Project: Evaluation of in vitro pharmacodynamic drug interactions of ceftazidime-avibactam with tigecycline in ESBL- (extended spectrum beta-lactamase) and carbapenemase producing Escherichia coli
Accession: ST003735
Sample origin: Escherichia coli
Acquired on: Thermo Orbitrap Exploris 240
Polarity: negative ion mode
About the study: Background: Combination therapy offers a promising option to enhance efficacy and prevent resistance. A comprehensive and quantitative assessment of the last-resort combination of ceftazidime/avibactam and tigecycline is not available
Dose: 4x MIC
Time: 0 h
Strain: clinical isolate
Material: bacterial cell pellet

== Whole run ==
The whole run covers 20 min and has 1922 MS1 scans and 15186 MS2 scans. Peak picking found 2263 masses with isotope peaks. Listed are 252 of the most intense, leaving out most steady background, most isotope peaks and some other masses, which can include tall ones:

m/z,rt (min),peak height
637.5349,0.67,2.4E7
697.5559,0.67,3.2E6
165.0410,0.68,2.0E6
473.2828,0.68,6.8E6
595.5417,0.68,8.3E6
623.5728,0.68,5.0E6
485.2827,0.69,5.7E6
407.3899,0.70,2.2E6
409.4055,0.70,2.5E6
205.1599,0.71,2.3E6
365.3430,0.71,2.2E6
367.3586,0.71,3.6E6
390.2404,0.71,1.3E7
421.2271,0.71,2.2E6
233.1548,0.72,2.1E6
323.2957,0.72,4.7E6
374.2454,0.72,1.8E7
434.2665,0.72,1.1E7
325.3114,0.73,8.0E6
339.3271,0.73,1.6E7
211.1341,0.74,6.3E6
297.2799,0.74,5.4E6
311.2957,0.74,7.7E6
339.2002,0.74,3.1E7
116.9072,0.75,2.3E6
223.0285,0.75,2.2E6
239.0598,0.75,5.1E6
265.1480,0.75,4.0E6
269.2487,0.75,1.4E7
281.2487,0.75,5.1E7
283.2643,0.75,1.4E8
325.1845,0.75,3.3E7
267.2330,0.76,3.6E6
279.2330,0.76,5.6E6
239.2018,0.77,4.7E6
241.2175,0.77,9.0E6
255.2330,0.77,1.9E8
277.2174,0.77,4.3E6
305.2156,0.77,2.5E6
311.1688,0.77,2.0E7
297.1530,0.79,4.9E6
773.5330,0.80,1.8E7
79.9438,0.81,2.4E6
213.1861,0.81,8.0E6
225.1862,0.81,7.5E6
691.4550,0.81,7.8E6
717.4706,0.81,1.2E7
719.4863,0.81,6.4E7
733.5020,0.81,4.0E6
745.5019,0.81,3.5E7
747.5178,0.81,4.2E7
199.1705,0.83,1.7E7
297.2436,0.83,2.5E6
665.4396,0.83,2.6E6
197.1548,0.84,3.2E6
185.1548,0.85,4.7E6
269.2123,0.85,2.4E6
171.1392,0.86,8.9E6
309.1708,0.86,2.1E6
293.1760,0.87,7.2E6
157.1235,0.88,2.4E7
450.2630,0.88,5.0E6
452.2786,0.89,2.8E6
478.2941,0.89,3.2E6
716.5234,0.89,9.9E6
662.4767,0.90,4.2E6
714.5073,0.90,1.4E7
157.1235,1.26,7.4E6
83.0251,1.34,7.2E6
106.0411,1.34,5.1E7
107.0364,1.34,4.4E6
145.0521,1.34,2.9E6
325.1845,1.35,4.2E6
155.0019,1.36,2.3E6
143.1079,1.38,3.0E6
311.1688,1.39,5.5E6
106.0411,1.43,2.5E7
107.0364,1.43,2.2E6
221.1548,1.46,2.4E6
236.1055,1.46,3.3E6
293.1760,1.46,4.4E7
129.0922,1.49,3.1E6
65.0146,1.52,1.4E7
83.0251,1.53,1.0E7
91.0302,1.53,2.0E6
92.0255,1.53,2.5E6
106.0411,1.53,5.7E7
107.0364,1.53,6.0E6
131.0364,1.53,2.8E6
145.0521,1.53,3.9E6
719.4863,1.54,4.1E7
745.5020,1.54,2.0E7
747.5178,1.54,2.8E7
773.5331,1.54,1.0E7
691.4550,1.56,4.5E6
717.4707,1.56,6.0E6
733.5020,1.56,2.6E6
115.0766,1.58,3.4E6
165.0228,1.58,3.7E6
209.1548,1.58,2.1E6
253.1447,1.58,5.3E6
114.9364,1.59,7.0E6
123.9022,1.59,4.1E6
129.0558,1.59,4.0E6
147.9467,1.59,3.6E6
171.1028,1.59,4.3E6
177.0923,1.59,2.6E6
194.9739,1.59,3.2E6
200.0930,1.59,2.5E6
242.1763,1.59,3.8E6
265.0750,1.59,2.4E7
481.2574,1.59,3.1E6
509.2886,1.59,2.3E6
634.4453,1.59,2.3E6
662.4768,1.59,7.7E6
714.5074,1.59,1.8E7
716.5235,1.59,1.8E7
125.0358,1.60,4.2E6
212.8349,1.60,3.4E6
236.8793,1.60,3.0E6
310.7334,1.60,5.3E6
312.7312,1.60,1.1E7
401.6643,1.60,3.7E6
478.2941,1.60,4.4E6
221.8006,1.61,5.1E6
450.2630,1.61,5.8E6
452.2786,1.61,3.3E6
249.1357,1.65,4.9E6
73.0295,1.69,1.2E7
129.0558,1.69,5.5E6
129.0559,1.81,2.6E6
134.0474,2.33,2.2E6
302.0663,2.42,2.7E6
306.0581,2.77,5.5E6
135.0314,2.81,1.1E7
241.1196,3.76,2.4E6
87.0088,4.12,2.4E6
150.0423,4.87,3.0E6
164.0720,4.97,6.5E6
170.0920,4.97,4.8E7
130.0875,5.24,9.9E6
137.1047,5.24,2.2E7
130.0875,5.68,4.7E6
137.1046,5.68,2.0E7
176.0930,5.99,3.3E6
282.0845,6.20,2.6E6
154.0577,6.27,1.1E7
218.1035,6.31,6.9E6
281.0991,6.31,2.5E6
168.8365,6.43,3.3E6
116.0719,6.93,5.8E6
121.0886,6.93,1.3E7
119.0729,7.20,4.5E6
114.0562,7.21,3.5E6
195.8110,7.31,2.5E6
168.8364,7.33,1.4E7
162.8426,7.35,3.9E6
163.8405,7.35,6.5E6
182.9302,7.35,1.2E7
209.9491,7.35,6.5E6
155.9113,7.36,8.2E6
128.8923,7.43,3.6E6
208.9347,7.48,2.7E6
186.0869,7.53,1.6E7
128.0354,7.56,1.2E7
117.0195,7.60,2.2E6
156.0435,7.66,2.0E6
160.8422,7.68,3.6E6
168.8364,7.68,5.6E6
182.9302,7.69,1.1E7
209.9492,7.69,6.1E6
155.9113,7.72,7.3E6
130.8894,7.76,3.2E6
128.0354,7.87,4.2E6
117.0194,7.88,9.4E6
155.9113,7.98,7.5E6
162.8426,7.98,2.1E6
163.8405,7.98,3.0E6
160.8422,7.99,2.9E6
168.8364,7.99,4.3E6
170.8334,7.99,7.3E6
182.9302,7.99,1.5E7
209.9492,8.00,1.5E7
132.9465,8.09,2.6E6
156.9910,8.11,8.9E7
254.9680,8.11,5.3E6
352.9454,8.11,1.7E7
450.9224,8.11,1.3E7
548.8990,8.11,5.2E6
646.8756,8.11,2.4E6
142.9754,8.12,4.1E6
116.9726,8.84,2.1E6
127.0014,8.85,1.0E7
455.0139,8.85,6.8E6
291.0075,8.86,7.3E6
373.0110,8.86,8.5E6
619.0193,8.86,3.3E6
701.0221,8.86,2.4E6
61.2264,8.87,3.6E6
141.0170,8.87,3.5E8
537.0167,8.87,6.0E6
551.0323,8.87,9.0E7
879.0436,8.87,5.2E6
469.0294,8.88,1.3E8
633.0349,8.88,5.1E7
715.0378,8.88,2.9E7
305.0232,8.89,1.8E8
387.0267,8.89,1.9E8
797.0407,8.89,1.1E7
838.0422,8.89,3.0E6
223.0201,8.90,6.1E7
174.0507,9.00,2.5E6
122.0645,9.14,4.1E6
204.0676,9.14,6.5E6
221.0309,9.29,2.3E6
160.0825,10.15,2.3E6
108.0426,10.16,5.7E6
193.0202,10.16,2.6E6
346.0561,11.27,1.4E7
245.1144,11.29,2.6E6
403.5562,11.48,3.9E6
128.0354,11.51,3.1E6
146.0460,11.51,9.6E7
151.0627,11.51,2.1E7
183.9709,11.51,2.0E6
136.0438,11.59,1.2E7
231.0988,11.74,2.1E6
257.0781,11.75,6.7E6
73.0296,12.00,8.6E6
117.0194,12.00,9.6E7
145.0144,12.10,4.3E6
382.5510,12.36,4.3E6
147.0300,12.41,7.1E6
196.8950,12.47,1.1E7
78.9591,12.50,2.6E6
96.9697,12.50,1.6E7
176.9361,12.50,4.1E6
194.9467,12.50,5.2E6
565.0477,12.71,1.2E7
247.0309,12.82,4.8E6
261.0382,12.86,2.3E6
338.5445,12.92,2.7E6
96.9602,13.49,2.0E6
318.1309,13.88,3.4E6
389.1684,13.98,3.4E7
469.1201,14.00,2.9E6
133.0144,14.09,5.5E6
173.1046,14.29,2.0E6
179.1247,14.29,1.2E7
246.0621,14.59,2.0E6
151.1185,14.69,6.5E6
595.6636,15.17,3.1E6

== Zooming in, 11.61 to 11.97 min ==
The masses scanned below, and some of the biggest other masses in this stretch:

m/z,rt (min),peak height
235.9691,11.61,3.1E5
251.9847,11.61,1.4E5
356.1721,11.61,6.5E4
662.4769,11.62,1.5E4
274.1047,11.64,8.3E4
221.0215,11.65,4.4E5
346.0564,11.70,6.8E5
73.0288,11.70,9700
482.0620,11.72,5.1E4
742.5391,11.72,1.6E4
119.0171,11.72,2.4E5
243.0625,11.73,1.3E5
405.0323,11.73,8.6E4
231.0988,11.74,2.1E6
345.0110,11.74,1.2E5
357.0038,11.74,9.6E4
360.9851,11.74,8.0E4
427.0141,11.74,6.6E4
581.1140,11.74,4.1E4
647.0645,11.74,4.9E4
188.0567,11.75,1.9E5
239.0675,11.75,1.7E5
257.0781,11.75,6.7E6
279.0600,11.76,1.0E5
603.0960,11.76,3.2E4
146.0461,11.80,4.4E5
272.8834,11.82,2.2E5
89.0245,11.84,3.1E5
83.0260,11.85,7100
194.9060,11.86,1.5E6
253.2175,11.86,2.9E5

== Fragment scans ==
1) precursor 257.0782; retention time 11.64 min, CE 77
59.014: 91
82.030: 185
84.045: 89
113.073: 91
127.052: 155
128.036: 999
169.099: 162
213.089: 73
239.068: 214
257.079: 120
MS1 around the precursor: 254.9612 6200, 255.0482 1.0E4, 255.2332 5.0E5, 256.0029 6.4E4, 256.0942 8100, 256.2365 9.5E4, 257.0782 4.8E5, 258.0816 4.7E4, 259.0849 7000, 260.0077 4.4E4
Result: The ion is C10H13N2O6-. Class: Carboxylic acids and derivatives.
Peak assignments: 257.079 precursor | 239.068 C10H11N2O5- | 169.099 C8H13N2O2- | 128.036 C5H6NO3- | 127.052 C5H7N2O2- | 113.073 C5H9N2O- | 84.045 C4H6NO- | 82.030 C4H4NO- | 59.014 C2H3O2-

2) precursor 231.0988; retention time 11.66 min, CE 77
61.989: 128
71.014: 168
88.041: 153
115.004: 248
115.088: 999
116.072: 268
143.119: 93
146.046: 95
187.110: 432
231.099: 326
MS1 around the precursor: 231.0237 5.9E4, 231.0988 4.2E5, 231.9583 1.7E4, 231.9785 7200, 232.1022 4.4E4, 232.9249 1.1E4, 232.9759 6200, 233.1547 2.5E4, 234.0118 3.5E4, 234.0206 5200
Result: The ion is C9H15N2O5-. Class: Carboxylic acids and derivatives.
Peak assignments: 231.099 precursor | 187.110 C8H15N2O3- | 146.046 C5H8NO4- | 143.119 C7H15N2O- | 116.072 C5H10NO2- | 115.088 C5H11N2O- | 115.004 C4H3O4- | 88.041 C3H6NO2- | 71.014 C3H3O2-

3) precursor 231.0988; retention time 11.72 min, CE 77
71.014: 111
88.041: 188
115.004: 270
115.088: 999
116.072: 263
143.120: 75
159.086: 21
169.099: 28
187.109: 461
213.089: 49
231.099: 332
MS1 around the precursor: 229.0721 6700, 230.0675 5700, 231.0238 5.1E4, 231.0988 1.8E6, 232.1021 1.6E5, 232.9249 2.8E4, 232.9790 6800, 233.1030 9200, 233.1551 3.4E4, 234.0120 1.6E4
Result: The ion is C9H15N2O5-. Class: Carboxylic acids and derivatives.
Peak assignments: 231.099 precursor | 213.089 C9H13N2O4- | 187.109 C8H15N2O3- | 143.120 C7H15N2O- | 116.072 C5H10NO2- | 115.088 C5H11N2O- | 115.004 C4H3O4- | 88.041 C3H6NO2- | 71.014 C3H3O2-

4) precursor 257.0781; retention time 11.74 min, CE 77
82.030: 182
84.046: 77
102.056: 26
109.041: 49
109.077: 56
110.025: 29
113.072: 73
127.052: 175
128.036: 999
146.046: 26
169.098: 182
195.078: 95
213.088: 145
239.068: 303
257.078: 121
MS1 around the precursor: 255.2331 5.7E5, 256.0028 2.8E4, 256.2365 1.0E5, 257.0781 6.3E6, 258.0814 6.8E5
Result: The ion is C10H13N2O6-. Class: Carboxylic acids and derivatives.
Peak assignments: 257.078 precursor | 239.068 C10H11N2O5- | 213.088 C9H13N2O4- | 195.078 C9H11N2O3- | 169.098 C8H13N2O2- | 128.036 C5H6NO3- | 127.052 C5H7N2O2- | 113.072 C5H9N2O- | 109.077 C6H9N2- | 109.041 C5H5N2O- | 84.046 C4H6NO- | 82.030 C4H4NO-

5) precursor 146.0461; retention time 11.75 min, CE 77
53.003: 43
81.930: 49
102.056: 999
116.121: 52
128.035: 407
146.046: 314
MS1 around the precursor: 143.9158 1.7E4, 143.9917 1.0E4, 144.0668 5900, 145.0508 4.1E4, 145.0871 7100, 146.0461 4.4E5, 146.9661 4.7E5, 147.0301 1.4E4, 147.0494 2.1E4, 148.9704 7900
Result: The ion is C5H8NO4-. Class: Carboxylic acids and derivatives.
Peak assignments: 146.046 precursor | 128.035 C5H6NO3- | 102.056 C4H8NO2- | 53.003 C3HO-

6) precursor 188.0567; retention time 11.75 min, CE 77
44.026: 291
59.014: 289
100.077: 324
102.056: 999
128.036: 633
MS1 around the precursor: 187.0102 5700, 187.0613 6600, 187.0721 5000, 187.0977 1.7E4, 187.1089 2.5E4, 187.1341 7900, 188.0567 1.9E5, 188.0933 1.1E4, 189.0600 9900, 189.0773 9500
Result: The ion is C7H10NO5-. Class: Carboxylic acids and derivatives.
Peak assignments: 128.036 C5H6NO3- | 102.056 C4H8NO2- | 100.077 C5H10NO- | 59.014 C2H3O2-

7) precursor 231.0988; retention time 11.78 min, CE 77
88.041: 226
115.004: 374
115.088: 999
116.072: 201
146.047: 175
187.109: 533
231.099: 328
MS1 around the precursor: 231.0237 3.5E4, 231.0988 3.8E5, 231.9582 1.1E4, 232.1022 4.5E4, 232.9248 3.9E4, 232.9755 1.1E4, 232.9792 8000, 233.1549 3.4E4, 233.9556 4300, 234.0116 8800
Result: The ion is C9H15N2O5-. Class: Carboxylic acids and derivatives.
Peak assignments: 231.099 precursor | 187.109 C8H15N2O3- | 146.047 C5H8NO4- | 116.072 C5H10NO2- | 115.088 C5H11N2O- | 115.004 C4H3O4- | 88.041 C3H6NO2-

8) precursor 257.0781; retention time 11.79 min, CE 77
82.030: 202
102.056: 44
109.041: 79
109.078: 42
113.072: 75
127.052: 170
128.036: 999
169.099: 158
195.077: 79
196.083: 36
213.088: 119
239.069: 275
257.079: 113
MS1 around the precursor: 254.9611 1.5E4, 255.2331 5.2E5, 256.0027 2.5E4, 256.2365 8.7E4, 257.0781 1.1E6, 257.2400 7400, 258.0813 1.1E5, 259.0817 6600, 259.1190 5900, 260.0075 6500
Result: Appears at about the same time as scan 6, and together they fit one molecule, C5H7NO3, as [M+CH3COO]- there and [2M-H]- here. That would make the ion C10H13N2O6-.
Peak assignments: 257.079 precursor | 213.088 C9H13N2O4- | 195.077 C9H11N2O3- | 169.099 C8H13N2O2- | 128.036 C5H6NO3- | 127.052 C5H7N2O2- | 113.072 C5H9N2O- | 109.078 C6H9N2- | 109.041 C5H5N2O- | 102.056 C4H8NO2- | 82.030 C4H4NO-

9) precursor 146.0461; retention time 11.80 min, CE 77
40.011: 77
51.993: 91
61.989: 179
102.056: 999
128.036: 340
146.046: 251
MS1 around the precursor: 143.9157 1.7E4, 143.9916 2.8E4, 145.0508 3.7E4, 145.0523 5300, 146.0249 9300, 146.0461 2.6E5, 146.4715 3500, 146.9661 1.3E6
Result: The ion is C5H8NO4-. Class: Carboxylic acids and derivatives.
Peak assignments: 146.046 precursor | 128.036 C5H6NO3- | 102.056 C4H8NO2-

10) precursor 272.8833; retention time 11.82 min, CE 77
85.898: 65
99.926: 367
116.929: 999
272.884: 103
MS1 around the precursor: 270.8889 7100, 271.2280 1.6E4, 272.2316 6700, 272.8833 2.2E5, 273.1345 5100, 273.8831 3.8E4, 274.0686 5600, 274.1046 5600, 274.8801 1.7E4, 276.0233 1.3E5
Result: Reads as inorganic or metal-containing ion. A better scan would help confirm this.

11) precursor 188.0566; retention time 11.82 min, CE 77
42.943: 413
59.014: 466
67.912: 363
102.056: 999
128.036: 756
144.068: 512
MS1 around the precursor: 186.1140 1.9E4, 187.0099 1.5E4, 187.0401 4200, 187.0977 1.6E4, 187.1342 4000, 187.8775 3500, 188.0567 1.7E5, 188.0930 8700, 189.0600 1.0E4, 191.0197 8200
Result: The ion is C7H10NO5-. Class: Carboxylic acids and derivatives.
Peak assignments: 144.068 C6H10NO3- | 128.036 C5H6NO3- | 102.056 C4H8NO2- | 59.014 C2H3O2-

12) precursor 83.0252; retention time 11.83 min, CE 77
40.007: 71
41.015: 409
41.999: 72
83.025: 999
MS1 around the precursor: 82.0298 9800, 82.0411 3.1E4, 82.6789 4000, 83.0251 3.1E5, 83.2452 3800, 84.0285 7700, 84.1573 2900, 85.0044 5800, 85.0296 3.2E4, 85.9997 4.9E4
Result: Likely formula C3H4N2O ([M-H]-, ion C3H3N2O-).
Peak assignments: 83.025 precursor | 41.999 CNO-
Chance of each structure for C3H4N2O [M-H]-: N-cyanoacetamide, CC(=O)NC#N: 31% | none of these: 69%

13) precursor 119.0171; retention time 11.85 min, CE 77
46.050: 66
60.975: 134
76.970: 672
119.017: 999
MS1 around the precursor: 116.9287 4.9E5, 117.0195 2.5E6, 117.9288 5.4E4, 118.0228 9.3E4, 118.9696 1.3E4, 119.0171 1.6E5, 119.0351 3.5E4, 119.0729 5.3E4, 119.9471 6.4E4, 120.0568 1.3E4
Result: Ion formula probably C4H7O2S-.
Peak assignments: 119.017 precursor | 76.970 CHO2S- | 60.975 CHOS-

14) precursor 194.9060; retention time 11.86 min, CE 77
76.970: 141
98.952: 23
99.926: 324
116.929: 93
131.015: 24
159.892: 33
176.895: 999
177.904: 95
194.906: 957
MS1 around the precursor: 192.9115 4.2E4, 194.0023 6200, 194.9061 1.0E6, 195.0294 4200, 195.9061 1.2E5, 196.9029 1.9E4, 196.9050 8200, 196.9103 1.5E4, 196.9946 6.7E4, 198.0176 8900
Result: Reads as inorganic or metal-containing ion.

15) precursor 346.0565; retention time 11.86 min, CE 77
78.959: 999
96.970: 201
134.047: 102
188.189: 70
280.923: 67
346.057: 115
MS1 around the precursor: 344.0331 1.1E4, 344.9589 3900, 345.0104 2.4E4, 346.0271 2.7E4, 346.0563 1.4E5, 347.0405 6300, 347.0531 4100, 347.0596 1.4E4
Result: [M-H]- of C10H14N5O7P, probably adenosine 5'-monophosphate, Nc1ncnc2c1ncn2C1OC(COP(=O)(O)O)C(O)C1O. Class: Purine nucleotides.
Peak assignments: 346.057 precursor | 134.047 C5H4N5- deprotonated adenine | 96.970 H2O4P- dihydrogen phosphate | 78.959 O3P- metaphosphate
Chance of each structure for C10H14N5O7P [M-H]-: adenosine 5'-monophosphate, Nc1ncnc2c1ncn2C1OC(COP(=O)(O)O)C(O)C1O: 85% | none of these: 15%

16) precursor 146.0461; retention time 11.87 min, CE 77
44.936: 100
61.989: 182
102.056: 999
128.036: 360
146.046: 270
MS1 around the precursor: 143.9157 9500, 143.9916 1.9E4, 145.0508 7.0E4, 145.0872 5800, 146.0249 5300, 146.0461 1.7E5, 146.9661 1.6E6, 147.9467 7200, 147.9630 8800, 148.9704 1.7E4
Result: The ion is C5H8NO4-. Class: Carboxylic acids and derivatives.
Peak assignments: 146.046 precursor | 128.036 C5H6NO3- | 102.056 C4H8NO2-

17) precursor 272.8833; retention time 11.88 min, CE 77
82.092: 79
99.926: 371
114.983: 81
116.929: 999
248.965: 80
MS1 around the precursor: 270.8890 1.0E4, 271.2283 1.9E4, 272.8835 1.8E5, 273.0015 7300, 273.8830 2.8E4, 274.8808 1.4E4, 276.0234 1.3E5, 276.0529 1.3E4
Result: Reads as inorganic or metal-containing ion.

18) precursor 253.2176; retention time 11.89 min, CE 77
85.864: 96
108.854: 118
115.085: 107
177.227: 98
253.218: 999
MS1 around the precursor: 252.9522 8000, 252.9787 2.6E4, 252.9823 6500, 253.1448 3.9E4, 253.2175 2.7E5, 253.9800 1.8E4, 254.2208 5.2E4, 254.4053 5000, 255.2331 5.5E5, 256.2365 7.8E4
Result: The ion is C16H29O2-.

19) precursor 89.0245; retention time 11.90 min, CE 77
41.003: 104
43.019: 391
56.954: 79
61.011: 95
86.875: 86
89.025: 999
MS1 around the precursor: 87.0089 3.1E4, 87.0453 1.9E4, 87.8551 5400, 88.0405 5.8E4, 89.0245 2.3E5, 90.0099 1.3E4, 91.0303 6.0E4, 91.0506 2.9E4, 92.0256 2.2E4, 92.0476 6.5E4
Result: The ion is C3H5O3-.
Peak assignments: 89.025 precursor | 43.019 C2H3O- | 41.003 C2HO-

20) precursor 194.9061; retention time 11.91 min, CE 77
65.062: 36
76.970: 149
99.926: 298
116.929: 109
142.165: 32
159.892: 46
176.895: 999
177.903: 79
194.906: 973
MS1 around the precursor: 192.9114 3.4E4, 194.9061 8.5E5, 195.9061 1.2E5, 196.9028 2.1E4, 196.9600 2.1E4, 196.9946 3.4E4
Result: Reads as inorganic or metal-containing ion.

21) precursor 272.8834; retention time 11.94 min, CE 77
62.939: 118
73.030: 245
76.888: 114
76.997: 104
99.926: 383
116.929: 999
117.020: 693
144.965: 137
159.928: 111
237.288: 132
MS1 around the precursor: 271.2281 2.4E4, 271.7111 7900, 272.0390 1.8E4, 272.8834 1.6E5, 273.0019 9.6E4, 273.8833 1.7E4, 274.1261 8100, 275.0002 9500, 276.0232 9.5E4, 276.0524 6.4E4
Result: Reads as inorganic or metal-containing ion.

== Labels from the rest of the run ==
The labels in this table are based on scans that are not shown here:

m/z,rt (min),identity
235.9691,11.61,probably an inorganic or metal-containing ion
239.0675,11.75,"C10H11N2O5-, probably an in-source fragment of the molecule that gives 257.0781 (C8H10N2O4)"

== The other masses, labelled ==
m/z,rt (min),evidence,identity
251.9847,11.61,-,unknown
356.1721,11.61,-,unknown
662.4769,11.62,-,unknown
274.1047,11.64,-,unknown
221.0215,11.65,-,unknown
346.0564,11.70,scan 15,"likely adenosine 5'-monophosphate, C10H14N5O7P [M-H]-"
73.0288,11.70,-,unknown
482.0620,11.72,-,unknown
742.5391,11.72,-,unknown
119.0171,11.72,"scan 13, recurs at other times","tentatively C4H7O2S- (perhaps background, or a peak's tail)"
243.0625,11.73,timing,probably [M+HCOO]- of the molecule that gives 257.0781 (C8H10N2O4)
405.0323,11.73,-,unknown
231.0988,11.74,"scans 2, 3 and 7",C9H15N2O5-
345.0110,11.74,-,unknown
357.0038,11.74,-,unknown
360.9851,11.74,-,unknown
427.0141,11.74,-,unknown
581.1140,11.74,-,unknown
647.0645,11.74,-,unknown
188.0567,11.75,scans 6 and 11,C7H10NO5-
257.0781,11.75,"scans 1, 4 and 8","C10H13N2O6-, which with 243.0625, 279.0600 and 239.0675 fits [M+CH3COO]- of C8H10N2O4"
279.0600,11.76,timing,probably [M-H+CH3COONa]- of the molecule that gives 257.0781 (C8H10N2O4)
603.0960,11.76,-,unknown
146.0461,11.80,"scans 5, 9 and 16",C5H8NO4-
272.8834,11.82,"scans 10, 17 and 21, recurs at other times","probably an inorganic or metal-containing ion (perhaps background, or a peak's tail)"
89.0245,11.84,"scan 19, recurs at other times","C3H5O3- (perhaps background, or a peak's tail)"
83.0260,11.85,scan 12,probably C3H4N2O [M-H]-
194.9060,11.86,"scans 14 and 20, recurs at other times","probably an inorganic or metal-containing ion (perhaps background, or a peak's tail)"
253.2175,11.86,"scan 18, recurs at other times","probably C16H29O2- (perhaps background, or a peak's tail)"

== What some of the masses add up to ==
- At 11.75 min, 4 masses probably come from one molecule, C8H10N2O4: 257.0781 [M+CH3COO]-, 243.0625 [M+HCOO]-, 279.0600 [M-H+CH3COONa]- and 239.0675 fragment.